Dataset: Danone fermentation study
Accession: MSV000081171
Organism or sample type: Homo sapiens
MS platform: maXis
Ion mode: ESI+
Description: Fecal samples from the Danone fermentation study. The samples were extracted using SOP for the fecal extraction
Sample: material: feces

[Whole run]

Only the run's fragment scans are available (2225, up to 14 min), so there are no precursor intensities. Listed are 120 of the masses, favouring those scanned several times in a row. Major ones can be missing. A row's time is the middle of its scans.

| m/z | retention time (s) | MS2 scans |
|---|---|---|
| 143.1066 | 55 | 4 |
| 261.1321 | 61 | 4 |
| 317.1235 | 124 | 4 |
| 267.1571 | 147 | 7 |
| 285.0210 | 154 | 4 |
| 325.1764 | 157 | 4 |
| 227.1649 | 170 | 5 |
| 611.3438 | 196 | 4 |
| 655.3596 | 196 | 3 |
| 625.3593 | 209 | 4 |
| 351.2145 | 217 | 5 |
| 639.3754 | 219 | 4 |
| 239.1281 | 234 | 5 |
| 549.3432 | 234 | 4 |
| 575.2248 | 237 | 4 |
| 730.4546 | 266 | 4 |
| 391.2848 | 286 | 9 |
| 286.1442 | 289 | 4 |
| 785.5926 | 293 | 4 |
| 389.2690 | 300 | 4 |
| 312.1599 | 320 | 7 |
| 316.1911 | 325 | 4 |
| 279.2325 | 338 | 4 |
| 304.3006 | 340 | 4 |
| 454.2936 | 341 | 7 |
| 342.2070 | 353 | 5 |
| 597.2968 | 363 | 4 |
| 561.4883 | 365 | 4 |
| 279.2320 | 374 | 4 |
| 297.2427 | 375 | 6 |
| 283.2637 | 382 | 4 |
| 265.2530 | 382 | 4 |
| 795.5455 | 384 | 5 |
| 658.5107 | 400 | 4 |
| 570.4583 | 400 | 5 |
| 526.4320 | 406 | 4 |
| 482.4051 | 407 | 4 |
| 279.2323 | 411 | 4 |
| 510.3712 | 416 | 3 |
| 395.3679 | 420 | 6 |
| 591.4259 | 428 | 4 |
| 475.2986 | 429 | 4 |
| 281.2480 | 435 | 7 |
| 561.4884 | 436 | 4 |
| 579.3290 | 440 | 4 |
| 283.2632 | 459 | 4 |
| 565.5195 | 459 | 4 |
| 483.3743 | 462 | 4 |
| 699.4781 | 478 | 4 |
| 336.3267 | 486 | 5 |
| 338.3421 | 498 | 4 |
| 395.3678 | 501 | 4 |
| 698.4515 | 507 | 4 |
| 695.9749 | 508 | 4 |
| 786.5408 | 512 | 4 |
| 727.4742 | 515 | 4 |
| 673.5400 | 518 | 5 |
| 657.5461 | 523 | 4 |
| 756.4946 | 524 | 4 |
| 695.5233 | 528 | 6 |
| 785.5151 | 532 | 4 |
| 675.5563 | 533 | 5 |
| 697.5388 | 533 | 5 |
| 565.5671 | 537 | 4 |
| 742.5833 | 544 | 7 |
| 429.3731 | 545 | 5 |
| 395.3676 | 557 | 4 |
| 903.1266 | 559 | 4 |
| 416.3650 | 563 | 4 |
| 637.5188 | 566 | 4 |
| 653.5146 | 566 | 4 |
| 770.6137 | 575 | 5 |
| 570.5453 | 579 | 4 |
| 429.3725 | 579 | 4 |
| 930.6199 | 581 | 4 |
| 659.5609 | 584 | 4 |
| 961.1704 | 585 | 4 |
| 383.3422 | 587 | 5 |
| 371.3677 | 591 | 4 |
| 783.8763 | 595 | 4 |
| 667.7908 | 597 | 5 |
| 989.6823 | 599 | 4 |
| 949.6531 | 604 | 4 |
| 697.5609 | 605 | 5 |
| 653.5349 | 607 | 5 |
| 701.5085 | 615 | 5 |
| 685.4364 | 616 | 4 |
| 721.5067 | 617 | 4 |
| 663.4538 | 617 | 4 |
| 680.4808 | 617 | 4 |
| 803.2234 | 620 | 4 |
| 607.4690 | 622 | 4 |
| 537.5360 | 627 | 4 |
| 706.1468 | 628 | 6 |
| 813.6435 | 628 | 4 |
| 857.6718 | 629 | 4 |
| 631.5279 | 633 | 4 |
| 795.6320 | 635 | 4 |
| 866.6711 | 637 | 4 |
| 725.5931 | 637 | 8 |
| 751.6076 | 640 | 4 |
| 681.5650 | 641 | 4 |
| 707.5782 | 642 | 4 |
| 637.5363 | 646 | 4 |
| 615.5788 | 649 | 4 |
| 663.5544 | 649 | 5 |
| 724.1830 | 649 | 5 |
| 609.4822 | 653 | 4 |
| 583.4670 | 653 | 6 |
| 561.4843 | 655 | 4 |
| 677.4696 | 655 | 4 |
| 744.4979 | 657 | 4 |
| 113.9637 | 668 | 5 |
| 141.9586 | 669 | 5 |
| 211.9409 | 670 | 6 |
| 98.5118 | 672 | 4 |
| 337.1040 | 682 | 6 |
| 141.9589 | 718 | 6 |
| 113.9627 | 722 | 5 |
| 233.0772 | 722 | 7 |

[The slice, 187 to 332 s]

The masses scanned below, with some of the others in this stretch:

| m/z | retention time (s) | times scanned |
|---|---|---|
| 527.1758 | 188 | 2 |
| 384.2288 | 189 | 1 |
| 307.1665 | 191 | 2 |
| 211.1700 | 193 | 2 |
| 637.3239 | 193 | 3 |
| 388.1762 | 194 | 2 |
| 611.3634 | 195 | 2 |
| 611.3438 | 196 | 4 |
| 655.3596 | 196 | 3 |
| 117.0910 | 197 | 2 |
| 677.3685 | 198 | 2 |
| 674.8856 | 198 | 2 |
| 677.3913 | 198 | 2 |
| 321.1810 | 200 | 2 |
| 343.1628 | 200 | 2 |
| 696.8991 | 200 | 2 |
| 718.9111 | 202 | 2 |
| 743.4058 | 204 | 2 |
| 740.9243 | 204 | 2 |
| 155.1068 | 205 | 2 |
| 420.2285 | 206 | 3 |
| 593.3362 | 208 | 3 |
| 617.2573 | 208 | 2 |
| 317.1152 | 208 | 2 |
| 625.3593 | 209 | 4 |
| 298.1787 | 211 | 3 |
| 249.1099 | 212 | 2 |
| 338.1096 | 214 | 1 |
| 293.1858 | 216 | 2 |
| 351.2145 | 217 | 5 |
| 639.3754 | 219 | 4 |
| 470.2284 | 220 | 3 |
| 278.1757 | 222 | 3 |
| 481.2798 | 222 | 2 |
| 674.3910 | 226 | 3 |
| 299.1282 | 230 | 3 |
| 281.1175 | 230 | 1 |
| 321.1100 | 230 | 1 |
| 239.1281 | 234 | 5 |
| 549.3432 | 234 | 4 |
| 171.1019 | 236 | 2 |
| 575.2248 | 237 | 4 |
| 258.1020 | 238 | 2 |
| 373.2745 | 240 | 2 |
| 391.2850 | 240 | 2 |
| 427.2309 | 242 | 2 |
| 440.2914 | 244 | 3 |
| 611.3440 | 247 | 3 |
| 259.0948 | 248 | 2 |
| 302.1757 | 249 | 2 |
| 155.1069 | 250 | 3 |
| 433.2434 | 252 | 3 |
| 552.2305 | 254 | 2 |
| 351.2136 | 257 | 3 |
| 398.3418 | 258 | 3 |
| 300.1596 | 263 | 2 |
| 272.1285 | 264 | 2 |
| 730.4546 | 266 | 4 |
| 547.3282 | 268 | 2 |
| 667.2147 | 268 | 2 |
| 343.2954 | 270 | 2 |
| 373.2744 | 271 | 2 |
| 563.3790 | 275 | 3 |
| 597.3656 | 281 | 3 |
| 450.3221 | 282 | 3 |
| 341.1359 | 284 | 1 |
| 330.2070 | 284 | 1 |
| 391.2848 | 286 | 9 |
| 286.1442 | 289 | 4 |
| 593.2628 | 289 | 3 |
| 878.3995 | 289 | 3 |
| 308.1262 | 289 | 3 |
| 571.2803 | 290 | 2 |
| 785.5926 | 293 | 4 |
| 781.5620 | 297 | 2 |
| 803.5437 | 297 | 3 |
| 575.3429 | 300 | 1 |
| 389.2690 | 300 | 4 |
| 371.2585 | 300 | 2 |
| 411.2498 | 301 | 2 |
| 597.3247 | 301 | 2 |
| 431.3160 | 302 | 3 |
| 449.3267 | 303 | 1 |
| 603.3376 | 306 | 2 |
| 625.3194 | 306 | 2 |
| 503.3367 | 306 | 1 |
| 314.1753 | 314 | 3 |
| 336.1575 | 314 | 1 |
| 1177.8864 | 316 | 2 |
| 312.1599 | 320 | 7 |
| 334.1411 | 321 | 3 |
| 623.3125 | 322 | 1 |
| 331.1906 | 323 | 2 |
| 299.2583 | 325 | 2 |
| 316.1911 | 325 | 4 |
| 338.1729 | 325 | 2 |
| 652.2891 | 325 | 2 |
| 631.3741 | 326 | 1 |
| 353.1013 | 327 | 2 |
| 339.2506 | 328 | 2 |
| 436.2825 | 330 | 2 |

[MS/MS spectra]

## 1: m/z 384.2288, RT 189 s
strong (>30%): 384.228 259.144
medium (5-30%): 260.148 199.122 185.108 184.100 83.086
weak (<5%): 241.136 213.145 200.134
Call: Formula candidates: C22H30N3O3+, score 0.09. By mass alone: 83.086 C6H11+.

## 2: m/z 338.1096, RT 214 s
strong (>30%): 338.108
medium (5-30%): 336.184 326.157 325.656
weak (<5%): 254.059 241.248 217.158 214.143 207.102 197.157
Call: Unknown.

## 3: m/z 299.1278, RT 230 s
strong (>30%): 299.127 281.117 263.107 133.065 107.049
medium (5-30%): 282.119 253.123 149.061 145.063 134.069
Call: Level 2: Enterolactone | C18H18O4 | [M+H]+ | O=C1OCC(Cc2cccc(O)c2)C1Cc1cccc(O)c1. (Lignans, neolignans and related compounds / Furanoid lignans).
Fragment ions:
- 107.049 = C7H7O+ (*Cc1cccc(O)c1)
- 133.065 = C9H9O+
- 253.123 = C17H17O2+
- 263.107 = C18H15O2+
- 281.117 = C18H17O3+
- 299.127 = precursor

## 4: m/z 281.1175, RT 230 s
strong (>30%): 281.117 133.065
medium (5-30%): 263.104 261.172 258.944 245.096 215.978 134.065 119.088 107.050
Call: Comes out with scan 3, and the two masses fit one molecule, C18H18O4, as [M+H]+ there and [M+H-H2O]+ here. So this ion is probably C18H17O3+.
Fragment ions:
- 133.065 = C9H9O+
- 245.096 = C18H13O+
- 281.117 = precursor
Structure candidates for C18H18O4 [M+H-H2O]+, most likely first:
- 0.10 Enterolactone, O=C1OCC(Cc2cccc(O)c2)C1Cc1cccc(O)c1
- 0.04 3,4-bis[(4-hydroxyphenyl)methyl]oxolan-2-one, O=C1OCC(Cc2ccc(O)cc2)C1Cc1ccc(O)cc1
- 0.86 not listed

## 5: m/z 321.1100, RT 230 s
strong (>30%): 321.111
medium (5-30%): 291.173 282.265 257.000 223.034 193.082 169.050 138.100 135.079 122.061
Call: Comes out with scan 3, and together they fit one molecule, C18H18O4, as [M+H]+ there and [M+Na]+ here. The ion is then C18H18NaO4+.

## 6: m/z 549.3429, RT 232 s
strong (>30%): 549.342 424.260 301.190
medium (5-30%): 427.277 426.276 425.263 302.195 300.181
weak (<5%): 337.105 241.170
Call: Likely formula C32H44N4O4 ([M+H]+, ion C32H45N4O4+). (p = 0.93). Likely class: Tetrapyrroles and derivatives.
Fragment ions:
- 241.170 = C16H21N2+
- 301.190 = C18H25N2O2+
- 337.105 = C18H15N3O4+•
- 424.260 = C25H34N3O3+
- 426.276 = C25H36N3O3+
- 549.342 = precursor

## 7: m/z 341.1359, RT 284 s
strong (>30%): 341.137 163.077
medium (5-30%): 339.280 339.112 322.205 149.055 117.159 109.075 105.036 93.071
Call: Best ion formula, uncertain: C18H22NaO5+. This ion alone may not settle the call.

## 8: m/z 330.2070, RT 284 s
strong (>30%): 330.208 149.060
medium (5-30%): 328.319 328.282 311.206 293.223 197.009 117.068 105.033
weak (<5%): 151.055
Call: Ion formula C20H28NO3+; adduct and structure open. (p = 0.96).
Fragment ions:
- 105.033 = C7H5O+
- 149.060 = C9H9O2+
- 151.055 = C12H7+
- 330.208 = precursor

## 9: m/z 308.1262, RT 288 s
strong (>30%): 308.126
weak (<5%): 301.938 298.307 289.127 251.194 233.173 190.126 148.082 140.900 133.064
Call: Ion formula C17H19NNaO3+; adduct and structure open. This ion alone may not settle the call.

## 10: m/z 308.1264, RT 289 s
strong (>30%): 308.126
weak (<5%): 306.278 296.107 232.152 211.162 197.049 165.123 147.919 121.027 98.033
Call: Ion formula C17H19NNaO3+; adduct and structure open. This ion alone may not settle the call.

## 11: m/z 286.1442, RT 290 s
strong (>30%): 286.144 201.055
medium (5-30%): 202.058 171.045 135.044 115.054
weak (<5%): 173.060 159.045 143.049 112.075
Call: C17H19NO3, seen as [M+H]+. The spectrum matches Piperine, C(=CC=CC(=O)N1CCCCC1)c1ccc2c(c1)OCO2 (MSI level 2). Compound class: Alkaloids and derivatives.
Fragment ions:
- 112.075 = C6H10NO+ (*C(=O)N1CCCCC1)
- 115.054 = C9H7+
- 135.044 = C8H7O2+
- 143.049 = C10H7O+
- 159.045 = C10H7O2+
- 171.045 = C11H7O2+
- 173.060 = C11H9O2+ (*C=CC=Cc1ccc2c(c1)OCO2)
- 201.055 = C12H9O3+ (*C(=O)C=CC=Cc1ccc2c(c1)OCO2)
- 286.144 = precursor

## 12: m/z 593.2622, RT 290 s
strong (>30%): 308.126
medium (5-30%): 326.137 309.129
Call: Appears at about the same time as scan 11, and the two masses fit one molecule, C17H19NO3, as [M+H]+ there and [2M+Na]+ here. So this ion is probably C34H38N2NaO6+.
Fragment ions:
- 308.126 = C17H19NNaO3+
- 326.137 = C17H21NNaO4+

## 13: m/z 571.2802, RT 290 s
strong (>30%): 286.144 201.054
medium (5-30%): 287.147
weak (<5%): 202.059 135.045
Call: Appears at about the same time as scan 11, and the two masses fit one molecule, C17H19NO3, as [M+H]+ there and [2M+H]+ here. The ion is then C34H39N2O6+.
Fragment ions:
- 135.045 = C8H7O2+
- 201.054 = C12H9O3+
- 286.144 = C17H20NO3+

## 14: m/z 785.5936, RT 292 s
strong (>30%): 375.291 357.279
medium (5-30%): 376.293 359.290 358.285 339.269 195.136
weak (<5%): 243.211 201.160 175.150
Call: Ion formula C48H81O8+; adduct and structure open. A better scan would help confirm this. (p = 0.96).
Fragment ions:
- 243.211 = C18H27+
- 339.269 = C24H35O+
- 357.279 = C24H37O2+
- 375.291 = C24H39O3+

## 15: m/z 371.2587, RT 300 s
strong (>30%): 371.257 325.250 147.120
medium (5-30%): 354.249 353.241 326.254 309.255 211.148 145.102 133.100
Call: Ion formula C24H35O3+; adduct and structure open.

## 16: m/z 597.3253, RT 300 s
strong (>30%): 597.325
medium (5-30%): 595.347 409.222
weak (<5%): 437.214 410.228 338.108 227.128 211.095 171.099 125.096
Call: Ion formula C29H50NaO11+; adduct and structure open. (p = 0.94). Likely class: Glycerolipids. A better scan would help confirm this.
Fragment ions:
- 125.096 = C8H13O+
- 171.099 = C7H16NaO3+
- 211.095 = C9H16NaO4+
- 227.128 = C12H19O4+
- 409.222 = C22H33O7+
- 437.214 = C21H34NaO8+
- 597.325 = precursor

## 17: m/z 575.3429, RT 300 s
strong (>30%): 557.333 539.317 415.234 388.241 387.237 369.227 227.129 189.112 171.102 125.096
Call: Likely formula C29H50O11 ([M+H]+, ion C29H51O11+). (p = 0.93). Likely class: Glycerolipids.
Fragment ions:
- 125.096 = C8H13O+
- 171.102 = C9H15O3+
- 189.112 = C9H17O4+
- 227.129 = C12H19O4+
- 369.227 = C20H33O6+
- 387.237 = C20H35O7+
- 415.234 = C21H35O8+
- 557.333 = C29H49O10+

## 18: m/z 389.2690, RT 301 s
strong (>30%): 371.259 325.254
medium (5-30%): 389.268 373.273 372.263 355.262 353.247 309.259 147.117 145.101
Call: [M+H]+ of C24H36O4; a weak lead is 3,12-Diketocholanic acid, CC(CCC(=O)O)C1CCC2C3CCC4CC(=O)CCC4(C)C3CC(=O)C12C or something close to it. (p = 0.51). Likely class: Steroids and steroid derivatives.
Fragment ions:
- 145.101 = C11H13+
- 147.117 = C11H15+
- 309.259 = C23H33+
- 325.254 = C23H33O+
- 353.247 = C24H33O2+
- 371.259 = C24H35O3+
- 389.268 = precursor
Structure candidates for C24H36O4 [M+H]+, most likely first:
- 0.32 3,12-Diketocholanic acid, CC(CCC(=O)O)C1CCC2C3CCC4CC(=O)CCC4(C)C3CC(=O)C12C
- 0.05 7,12-Dioxo-5beta-cholan-24-oic acid, CC(CCC(=O)O)C1CCC2C3C(=O)CC4CCCCC4(C)C3CC(=O)C12C
- 0.63 not listed

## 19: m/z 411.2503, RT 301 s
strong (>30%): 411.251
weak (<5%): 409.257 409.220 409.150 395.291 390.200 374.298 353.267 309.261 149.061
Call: Appears at about the same time as scan 18, and the two masses fit one molecule, C24H36O4, as [M+H]+ there and [M+Na]+ here. So this ion is probably C24H36NaO4+.

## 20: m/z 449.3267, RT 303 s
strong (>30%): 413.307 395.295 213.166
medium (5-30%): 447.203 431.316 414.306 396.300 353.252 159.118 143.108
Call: Ion formula C27H45O5+; adduct and structure open. (p = 0.99).
Fragment ions:
- 159.118 = C12H15+
- 395.295 = C27H39O2+
- 413.307 = C27H41O3+
- 431.316 = C27H43O4+
Structure candidates, most likely first:
- 0.14 CC(C)CC1(O)CC(C)C2C1C(=O)C1C3C(O)C(O)C4CC(O)CCC4(C)C3CCC12C as [M+H]+
- 0.04 CC(CC(O)CC(C)C1CCC2C3C(O)CC4CC(O)CCC4(C)C3CC(O)C12C)C(=O)O as [M+H-H2O]+
- 0.82 not listed

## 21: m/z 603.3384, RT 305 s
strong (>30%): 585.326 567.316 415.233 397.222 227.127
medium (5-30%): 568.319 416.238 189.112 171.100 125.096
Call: Best ion formula, uncertain: C30H51O12+.
Fragment ions:
- 125.096 = C8H13O+
- 189.112 = C9H17O4+
- 227.127 = C12H19O4+
- 397.222 = C21H33O7+
- 415.233 = C21H35O8+
- 567.316 = C30H47O10+
- 585.326 = C30H49O11+

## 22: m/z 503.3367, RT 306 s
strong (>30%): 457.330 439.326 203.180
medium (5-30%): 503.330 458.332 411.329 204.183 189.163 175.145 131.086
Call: Ion formula C30H47O6+; adduct and structure open. (p = 0.99).
Fragment ions:
- 131.086 = C10H11+
- 189.163 = C14H21+
- 203.180 = C15H23+
- 457.330 = C29H45O4+
Structure candidates for C30H46O6 [M+H]+, most likely first:
- 0.26 Medicagenic acid, CC1(C)CCC2(C(=O)O)CCC3(C)C(=CCC4C5(C)CC(O)C(O)C(C)(C(=O)O)C5CCC43C)C2C1
- 0.10 CC1CCC2(C(=O)O)CCC3(C(=O)O)C(=CCC4C5(C)CC(O)C(O)C(C)(C)C5CCC43C)C2C1C
- 0.05 CC1(C)CCC2(C(=O)O)CCC3(C)C(=CCC4C(C)(CC(=O)O)C(C(C)(C)C(=O)O)CCC43C)C2C1
- 0.59 not listed

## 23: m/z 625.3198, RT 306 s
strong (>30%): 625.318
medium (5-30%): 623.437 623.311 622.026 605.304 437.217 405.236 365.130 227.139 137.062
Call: Best ion formula, uncertain: C30H50NaO12+. A better scan would help confirm this.

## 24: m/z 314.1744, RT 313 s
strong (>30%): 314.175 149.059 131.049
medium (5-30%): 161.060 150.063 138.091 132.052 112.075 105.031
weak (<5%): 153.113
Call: Ion formula C19H24NO3+; adduct and structure open. A better scan would help confirm this.

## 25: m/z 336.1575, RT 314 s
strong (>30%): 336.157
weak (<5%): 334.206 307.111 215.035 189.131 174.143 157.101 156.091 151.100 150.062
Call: Ion formula C19H23NNaO3+; adduct and structure open. This ion alone may not settle the call.

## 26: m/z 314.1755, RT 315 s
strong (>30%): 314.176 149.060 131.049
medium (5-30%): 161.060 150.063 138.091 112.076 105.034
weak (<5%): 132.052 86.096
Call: Ion formula C19H24NO3+; adduct and structure open. (p = 0.97). Likely class: Benzodioxoles. A better scan would help confirm this.
Fragment ions:
- 86.096 = C5H12N+
- 105.034 = C7H5O+
- 112.076 = C6H10NO+
- 131.049 = C9H7O+
- 138.091 = C8H12NO+
- 149.060 = C9H9O2+
- 161.060 = C10H9O2+
- 314.176 = precursor

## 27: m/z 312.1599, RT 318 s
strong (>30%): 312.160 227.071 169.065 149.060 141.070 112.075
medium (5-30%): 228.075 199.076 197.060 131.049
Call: Tentatively Piperettine, O=C(C=CC=CC=Cc1ccc2c(c1)OCO2)N1CCCCC1 (C19H21NO3, [M+H]+). (p = 0.68). Likely class: Benzodioxoles.
Fragment ions:
- 112.075 = C6H10NO+
- 131.049 = C9H7O+
- 141.070 = C11H9+
- 149.060 = C9H9O2+
- 169.065 = C12H9O+
- 197.060 = C13H9O2+
- 199.076 = C13H11O2+
- 227.071 = C14H11O3+
- 312.160 = precursor
Structure candidates for C19H21NO3 [M+H]+, most likely first:
- 0.68 Piperettine, O=C(C=CC=CC=Cc1ccc2c(c1)OCO2)N1CCCCC1
- 0.32 not listed

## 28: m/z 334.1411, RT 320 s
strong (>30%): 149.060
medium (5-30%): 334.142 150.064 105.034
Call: Comes out with scan 27, and the two masses fit one molecule, C19H21NO3, as [M+H]+ there and [M+Na]+ here. Tentatively Piperettine, O=C(C=CC=CC=Cc1ccc2c(c1)OCO2)N1CCCCC1 (C19H21NO3, [M+Na]+). (p = 0.62). Likely class: Benzodioxoles. This ion alone may not settle the call.
Fragment ions:
- 105.034 = C7H5O+
- 149.060 = C9H9O2+
- 334.142 = precursor

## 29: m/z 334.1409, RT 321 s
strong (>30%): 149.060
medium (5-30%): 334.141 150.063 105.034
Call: Comes out with scan 27, and together they fit one molecule, C19H21NO3, as [M+H]+ there and [M+Na]+ here. Tentatively Piperettine, O=C(C=CC=CC=Cc1ccc2c(c1)OCO2)N1CCCCC1 (C19H21NO3, [M+Na]+). (p = 0.62). Likely class: Benzodioxoles. This ion alone may not settle the call.
Fragment ions:
- 105.034 = C7H5O+
- 149.060 = C9H9O2+
- 334.141 = precursor

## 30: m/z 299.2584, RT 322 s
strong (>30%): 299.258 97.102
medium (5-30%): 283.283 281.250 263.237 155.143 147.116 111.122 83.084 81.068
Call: Ion formula C18H35O3+; adduct and structure open.

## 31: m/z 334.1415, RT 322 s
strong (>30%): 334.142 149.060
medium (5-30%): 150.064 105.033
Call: Comes out with scan 27, and together they fit one molecule, C19H21NO3, as [M+H]+ there and [M+Na]+ here. Tentatively Piperettine, O=C(C=CC=CC=Cc1ccc2c(c1)OCO2)N1CCCCC1 (C19H21NO3, [M+Na]+). (p = 0.62). Likely class: Benzodioxoles. This ion alone may not settle the call.
Fragment ions:
- 105.033 = C7H5O+
- 149.060 = C9H9O2+
- 334.142 = precursor

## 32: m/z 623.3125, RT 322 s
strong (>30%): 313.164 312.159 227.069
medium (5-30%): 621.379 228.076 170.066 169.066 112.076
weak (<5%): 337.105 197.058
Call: Comes out with scan 27, and together they fit one molecule, C19H21NO3, as [M+H]+ there and [2M+H]+ here. The ion is then C38H43N2O6+.
Fragment ions:
- 112.076 = C6H10NO+
- 170.066 = C4H12NO6+
- 312.159 = C19H22NO3+

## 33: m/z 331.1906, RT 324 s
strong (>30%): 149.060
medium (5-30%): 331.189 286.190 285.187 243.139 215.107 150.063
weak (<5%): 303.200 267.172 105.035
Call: Tentatively Carnosol, CC(C)c1cc2c(c(O)c1O)C13CCCC(C)(C)C1CC2OC3=O (C20H26O4, [M+H]+). (p = 0.58).
Fragment ions:
- 149.060 = C9H9O2+
- 215.107 = C14H15O2+
- 331.189 = precursor
Structure candidates for C20H26O4 [M+H]+, most likely first:
- 0.58 Carnosol, CC(C)c1cc2c(c(O)c1O)C13CCCC(C)(C)C1CC2OC3=O
- 0.13 CC(C)c1cc(O)c2c(c1O)C1CC3C(C)(C)CCCC23C(=O)O1
- 0.06 CC(C)C1=CC(=O)C2=C(CCC3C(C)(C(=O)O)CCCC23C)C1=O
- 0.05 CC(C)c1c(O)cc2c(c1O)C1CC3C(C)(C)CCCC23C(=O)O1
- 0.18 not listed

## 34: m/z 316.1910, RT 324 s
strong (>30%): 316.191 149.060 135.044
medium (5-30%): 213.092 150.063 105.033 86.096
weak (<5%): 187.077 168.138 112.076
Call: Ion formula C19H26NO3+; adduct and structure open. (p = 1.00). Likely class: Benzodioxoles.
Fragment ions:
- 86.096 = C5H12N+
- 105.033 = C7H5O+
- 112.076 = C6H10NO+
- 135.044 = C8H7O2+
- 149.060 = C9H9O2+
- 213.092 = C14H13O2+
- 316.191 = precursor

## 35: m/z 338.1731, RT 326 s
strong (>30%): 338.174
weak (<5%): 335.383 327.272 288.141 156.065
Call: Ion formula C19H25NNaO3+; adduct and structure open. This ion alone may not settle the call.

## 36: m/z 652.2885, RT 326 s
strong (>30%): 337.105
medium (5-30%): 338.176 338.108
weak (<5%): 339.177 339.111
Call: Formula candidates: C37H43NNaO8+, score 0.14.

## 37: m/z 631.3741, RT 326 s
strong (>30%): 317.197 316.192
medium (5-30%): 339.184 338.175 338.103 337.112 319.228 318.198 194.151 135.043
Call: Best ion formula, uncertain: C38H51N2O6+. (p = 0.65).
Fragment ions:
- 316.192 = C19H26NO3+
- 319.228 = C20H31O3+
- 338.103 = C19H16NO5+
- 338.175 = C21H24NO3+

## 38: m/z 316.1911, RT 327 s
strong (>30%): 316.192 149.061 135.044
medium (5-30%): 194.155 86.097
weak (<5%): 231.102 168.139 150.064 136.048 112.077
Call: [M+H]+ of C19H25NO3, probably piperettine, O=C(CCCCC=Cc1ccc2c(c1)OCO2)N1CCCCC1. (p = 0.76). Likely class: Benzodioxoles.
Fragment ions:
- 86.097 = C5H12N+ (*N1CCCCC1)
- 112.077 = C6H10NO+ (*C(=O)N1CCCCC1)
- 135.044 = C8H7O2+
- 149.061 = C9H9O2+ (*C=Cc1ccc2c(c1)OCO2)
- 194.155 = C12H20NO+ (*C=CCCCCC(=O)N1CCCCC1)
- 231.102 = C14H15O3+ (*C(=O)CCCCC=Cc1ccc2c(c1)OCO2)
- 316.192 = precursor
Structure candidates for C19H25NO3 [M+H]+, most likely first:
- 0.76 piperettine, O=C(CCCCC=Cc1ccc2c(c1)OCO2)N1CCCCC1
- 0.24 not listed

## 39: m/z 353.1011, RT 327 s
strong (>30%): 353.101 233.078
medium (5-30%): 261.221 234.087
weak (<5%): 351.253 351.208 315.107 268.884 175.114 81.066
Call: Likely formula C18H18O6 ([M+Na]+, ion C18H18NaO6+). A better scan would help confirm this. (p = 0.87).
Fragment ions:
- 233.078 = C11H14NaO4+
- 353.101 = precursor
Structure candidates for C18H18O6 [M+Na]+, most likely first:
- 0.12 4-(2-hydroxybenzoyl)oxybutyl 2-hydroxybenzoate, O=C(OCCCCOC(=O)c1ccccc1O)c1ccccc1O (in silico)
- 0.04 3-(2-hydroxybenzoyl)oxybutyl 2-hydroxybenzoate, CC(CCOC(=O)c1ccccc1O)OC(=O)c1ccccc1O
- 0.84 not listed

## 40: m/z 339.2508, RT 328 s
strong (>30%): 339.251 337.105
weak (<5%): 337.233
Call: Best ion formula, uncertain: C18H36NaO4+. Much of the strong signal is not assigned to this ion.

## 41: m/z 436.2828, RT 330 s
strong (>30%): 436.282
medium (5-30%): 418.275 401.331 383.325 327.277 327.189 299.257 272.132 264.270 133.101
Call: By mass alone: 133.101 C10H13+.

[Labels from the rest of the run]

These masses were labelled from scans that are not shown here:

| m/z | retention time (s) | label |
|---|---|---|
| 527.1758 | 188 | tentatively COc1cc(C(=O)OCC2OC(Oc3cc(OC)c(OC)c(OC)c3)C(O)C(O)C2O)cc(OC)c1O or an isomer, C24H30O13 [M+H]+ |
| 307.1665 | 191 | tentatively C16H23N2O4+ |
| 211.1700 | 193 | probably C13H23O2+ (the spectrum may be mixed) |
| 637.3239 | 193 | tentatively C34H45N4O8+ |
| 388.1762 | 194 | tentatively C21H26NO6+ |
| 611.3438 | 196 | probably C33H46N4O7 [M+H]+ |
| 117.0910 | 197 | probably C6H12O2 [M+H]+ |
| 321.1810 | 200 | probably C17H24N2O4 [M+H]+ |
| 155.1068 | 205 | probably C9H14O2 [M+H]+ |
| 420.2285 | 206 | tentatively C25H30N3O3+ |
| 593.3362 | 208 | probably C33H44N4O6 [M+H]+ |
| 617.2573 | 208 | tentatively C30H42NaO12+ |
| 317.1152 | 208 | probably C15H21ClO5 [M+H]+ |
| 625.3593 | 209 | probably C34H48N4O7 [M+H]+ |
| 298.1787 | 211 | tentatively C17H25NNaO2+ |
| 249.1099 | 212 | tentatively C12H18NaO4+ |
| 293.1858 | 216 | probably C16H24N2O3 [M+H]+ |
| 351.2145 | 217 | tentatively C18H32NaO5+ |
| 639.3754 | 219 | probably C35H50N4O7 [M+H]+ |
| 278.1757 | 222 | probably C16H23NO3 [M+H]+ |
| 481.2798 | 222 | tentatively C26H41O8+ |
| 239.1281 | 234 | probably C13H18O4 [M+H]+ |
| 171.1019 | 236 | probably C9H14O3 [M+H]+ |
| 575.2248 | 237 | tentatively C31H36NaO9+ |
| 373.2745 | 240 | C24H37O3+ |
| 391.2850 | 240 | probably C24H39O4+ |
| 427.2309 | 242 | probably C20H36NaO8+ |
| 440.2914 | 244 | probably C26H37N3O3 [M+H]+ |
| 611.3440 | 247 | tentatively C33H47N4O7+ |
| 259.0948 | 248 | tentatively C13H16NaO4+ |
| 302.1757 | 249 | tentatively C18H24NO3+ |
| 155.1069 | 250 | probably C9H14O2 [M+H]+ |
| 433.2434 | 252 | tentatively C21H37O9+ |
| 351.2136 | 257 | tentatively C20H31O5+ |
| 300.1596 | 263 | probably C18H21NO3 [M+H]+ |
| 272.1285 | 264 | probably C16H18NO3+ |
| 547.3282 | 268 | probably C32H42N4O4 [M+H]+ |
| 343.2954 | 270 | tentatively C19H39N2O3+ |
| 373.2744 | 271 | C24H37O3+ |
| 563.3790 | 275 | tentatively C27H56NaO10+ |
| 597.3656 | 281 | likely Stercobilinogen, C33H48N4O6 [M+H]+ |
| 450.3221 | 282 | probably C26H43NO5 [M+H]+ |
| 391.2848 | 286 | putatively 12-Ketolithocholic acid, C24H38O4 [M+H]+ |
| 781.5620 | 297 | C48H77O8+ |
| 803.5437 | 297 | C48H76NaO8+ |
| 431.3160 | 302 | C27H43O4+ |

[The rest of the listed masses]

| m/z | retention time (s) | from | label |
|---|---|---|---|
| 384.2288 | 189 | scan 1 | unknown |
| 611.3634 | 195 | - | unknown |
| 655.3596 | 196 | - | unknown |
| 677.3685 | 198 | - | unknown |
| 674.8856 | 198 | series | probably a PEG-type polymer or detergent, one of a series with steps of C2H4O |
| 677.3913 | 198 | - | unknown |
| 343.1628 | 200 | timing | probably [M+Na]+ of the molecule that gives 321.1810 (C17H24N2O4) |
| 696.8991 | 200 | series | probably a PEG-type polymer or detergent, one of a series with steps of C2H4O |
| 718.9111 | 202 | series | probably a PEG-type polymer or detergent, one of a series with steps of C2H4O |
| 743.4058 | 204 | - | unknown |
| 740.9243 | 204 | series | probably a PEG-type polymer or detergent, one of a series with steps of C2H4O |
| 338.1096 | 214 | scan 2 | unknown |
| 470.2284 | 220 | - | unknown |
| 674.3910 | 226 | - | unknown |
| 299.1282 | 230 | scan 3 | putatively Enterolactone, C18H18O4 [M+H]+ |
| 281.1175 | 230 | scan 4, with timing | probably [M+H-H2O]+ of the molecule that gives 299.1282 (putatively Enterolactone) |
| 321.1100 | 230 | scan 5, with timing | probably [M+Na]+ of the molecule that gives 299.1282 (putatively Enterolactone) |
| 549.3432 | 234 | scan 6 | probably C32H44N4O4 [M+H]+ |
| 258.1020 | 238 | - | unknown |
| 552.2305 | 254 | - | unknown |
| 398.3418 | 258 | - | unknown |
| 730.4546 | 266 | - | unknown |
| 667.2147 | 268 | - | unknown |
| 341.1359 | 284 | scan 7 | tentatively C18H22NaO5+ |
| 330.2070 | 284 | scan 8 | C20H28NO3+ |
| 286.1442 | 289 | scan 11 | putatively Piperine, C17H19NO3 [M+H]+ |
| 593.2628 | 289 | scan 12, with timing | probably [2M+Na]+ of the molecule that gives 286.1442 (putatively Piperine) |
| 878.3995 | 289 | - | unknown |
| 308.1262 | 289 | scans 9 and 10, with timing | probably [M+Na]+ of the molecule that gives 286.1442 (putatively Piperine) |
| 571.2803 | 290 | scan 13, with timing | probably [2M+H]+ of the molecule that gives 286.1442 (putatively Piperine) |
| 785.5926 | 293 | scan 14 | probably C48H81O8+ |
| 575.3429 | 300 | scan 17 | probably C29H50O11 [M+H]+ |
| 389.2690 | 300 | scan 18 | tentatively 3,12-Diketocholanic acid or an isomer, C24H36O4 [M+H]+ |
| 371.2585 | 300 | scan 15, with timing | probably [M+H-H2O]+ of the molecule that gives 389.2690 (tentatively 3,12-Diketocholanic acid or an isomer) |
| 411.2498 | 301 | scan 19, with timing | probably [M+Na]+ of the molecule that gives 389.2690 (tentatively 3,12-Diketocholanic acid or an isomer) |
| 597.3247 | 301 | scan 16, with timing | probably [M+Na]+ of the molecule that gives 575.3429 (C29H50O11) |
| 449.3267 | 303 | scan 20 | C27H45O5+ |
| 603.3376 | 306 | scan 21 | tentatively C30H51O12+ |
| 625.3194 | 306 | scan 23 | tentatively C30H50NaO12+ |
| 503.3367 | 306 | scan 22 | C30H47O6+ |
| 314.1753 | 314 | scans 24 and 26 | probably C19H24NO3+ |
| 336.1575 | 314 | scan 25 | probably C19H23NNaO3+ |
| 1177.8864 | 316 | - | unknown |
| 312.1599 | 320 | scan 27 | tentatively Piperettine, C19H21NO3 [M+H]+ |
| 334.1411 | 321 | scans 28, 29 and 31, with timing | probably [M+Na]+ of the molecule that gives 312.1599 (tentatively Piperettine) |
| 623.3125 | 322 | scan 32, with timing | probably [2M+H]+ of the molecule that gives 312.1599 (tentatively Piperettine) |
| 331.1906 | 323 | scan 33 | tentatively Carnosol, C20H26O4 [M+H]+ |
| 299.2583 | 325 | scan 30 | probably C18H35O3+ |
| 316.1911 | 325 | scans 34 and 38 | likely piperettine, C19H25NO3 [M+H]+ |
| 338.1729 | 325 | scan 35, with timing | probably [M+Na]+ of the molecule that gives 316.1911 (likely piperettine) |
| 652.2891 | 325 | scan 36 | unknown |
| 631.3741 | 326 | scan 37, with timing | probably [2M+H]+ of the molecule that gives 316.1911 (likely piperettine) |
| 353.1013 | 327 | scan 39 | probably C18H18O6 [M+Na]+ |
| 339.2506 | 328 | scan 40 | tentatively C18H36NaO4+ (the spectrum may be mixed) |
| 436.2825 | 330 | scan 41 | unknown |

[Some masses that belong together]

- At 200 s, 2 masses probably come from one molecule, C17H24N2O4: 321.1810 [M+H]+ and 343.1628 [M+Na]+.
- At 230 s, 3 masses probably come from one molecule, putatively Enterolactone (C18H18O4): 299.1282 [M+H]+, 321.1100 [M+Na]+ and 281.1175 [M+H-H2O]+.
- At 289 s, 4 masses probably come from one molecule, putatively Piperine (C17H19NO3): 286.1442 [M+H]+, 308.1262 [M+Na]+, 571.2803 [2M+H]+ and 593.2628 [2M+Na]+.
- At 300 s, 2 masses probably come from one molecule, C29H50O11: 575.3429 [M+H]+ and 597.3247 [M+Na]+.
- At 300 s, 3 masses probably come from one molecule, tentatively 3,12-Diketocholanic acid or an isomer (C24H36O4): 389.2690 [M+H]+, 411.2498 [M+Na]+ and 371.2585 [M+H-H2O]+.
- At 320 s, 3 masses probably come from one molecule, tentatively Piperettine (C19H21NO3): 312.1599 [M+H]+, 334.1411 [M+Na]+ and 623.3125 [2M+H]+.
- At 325 s, 3 masses probably come from one molecule, likely piperettine (C19H25NO3): 316.1911 [M+H]+, 338.1729 [M+Na]+ and 631.3741 [2M+H]+.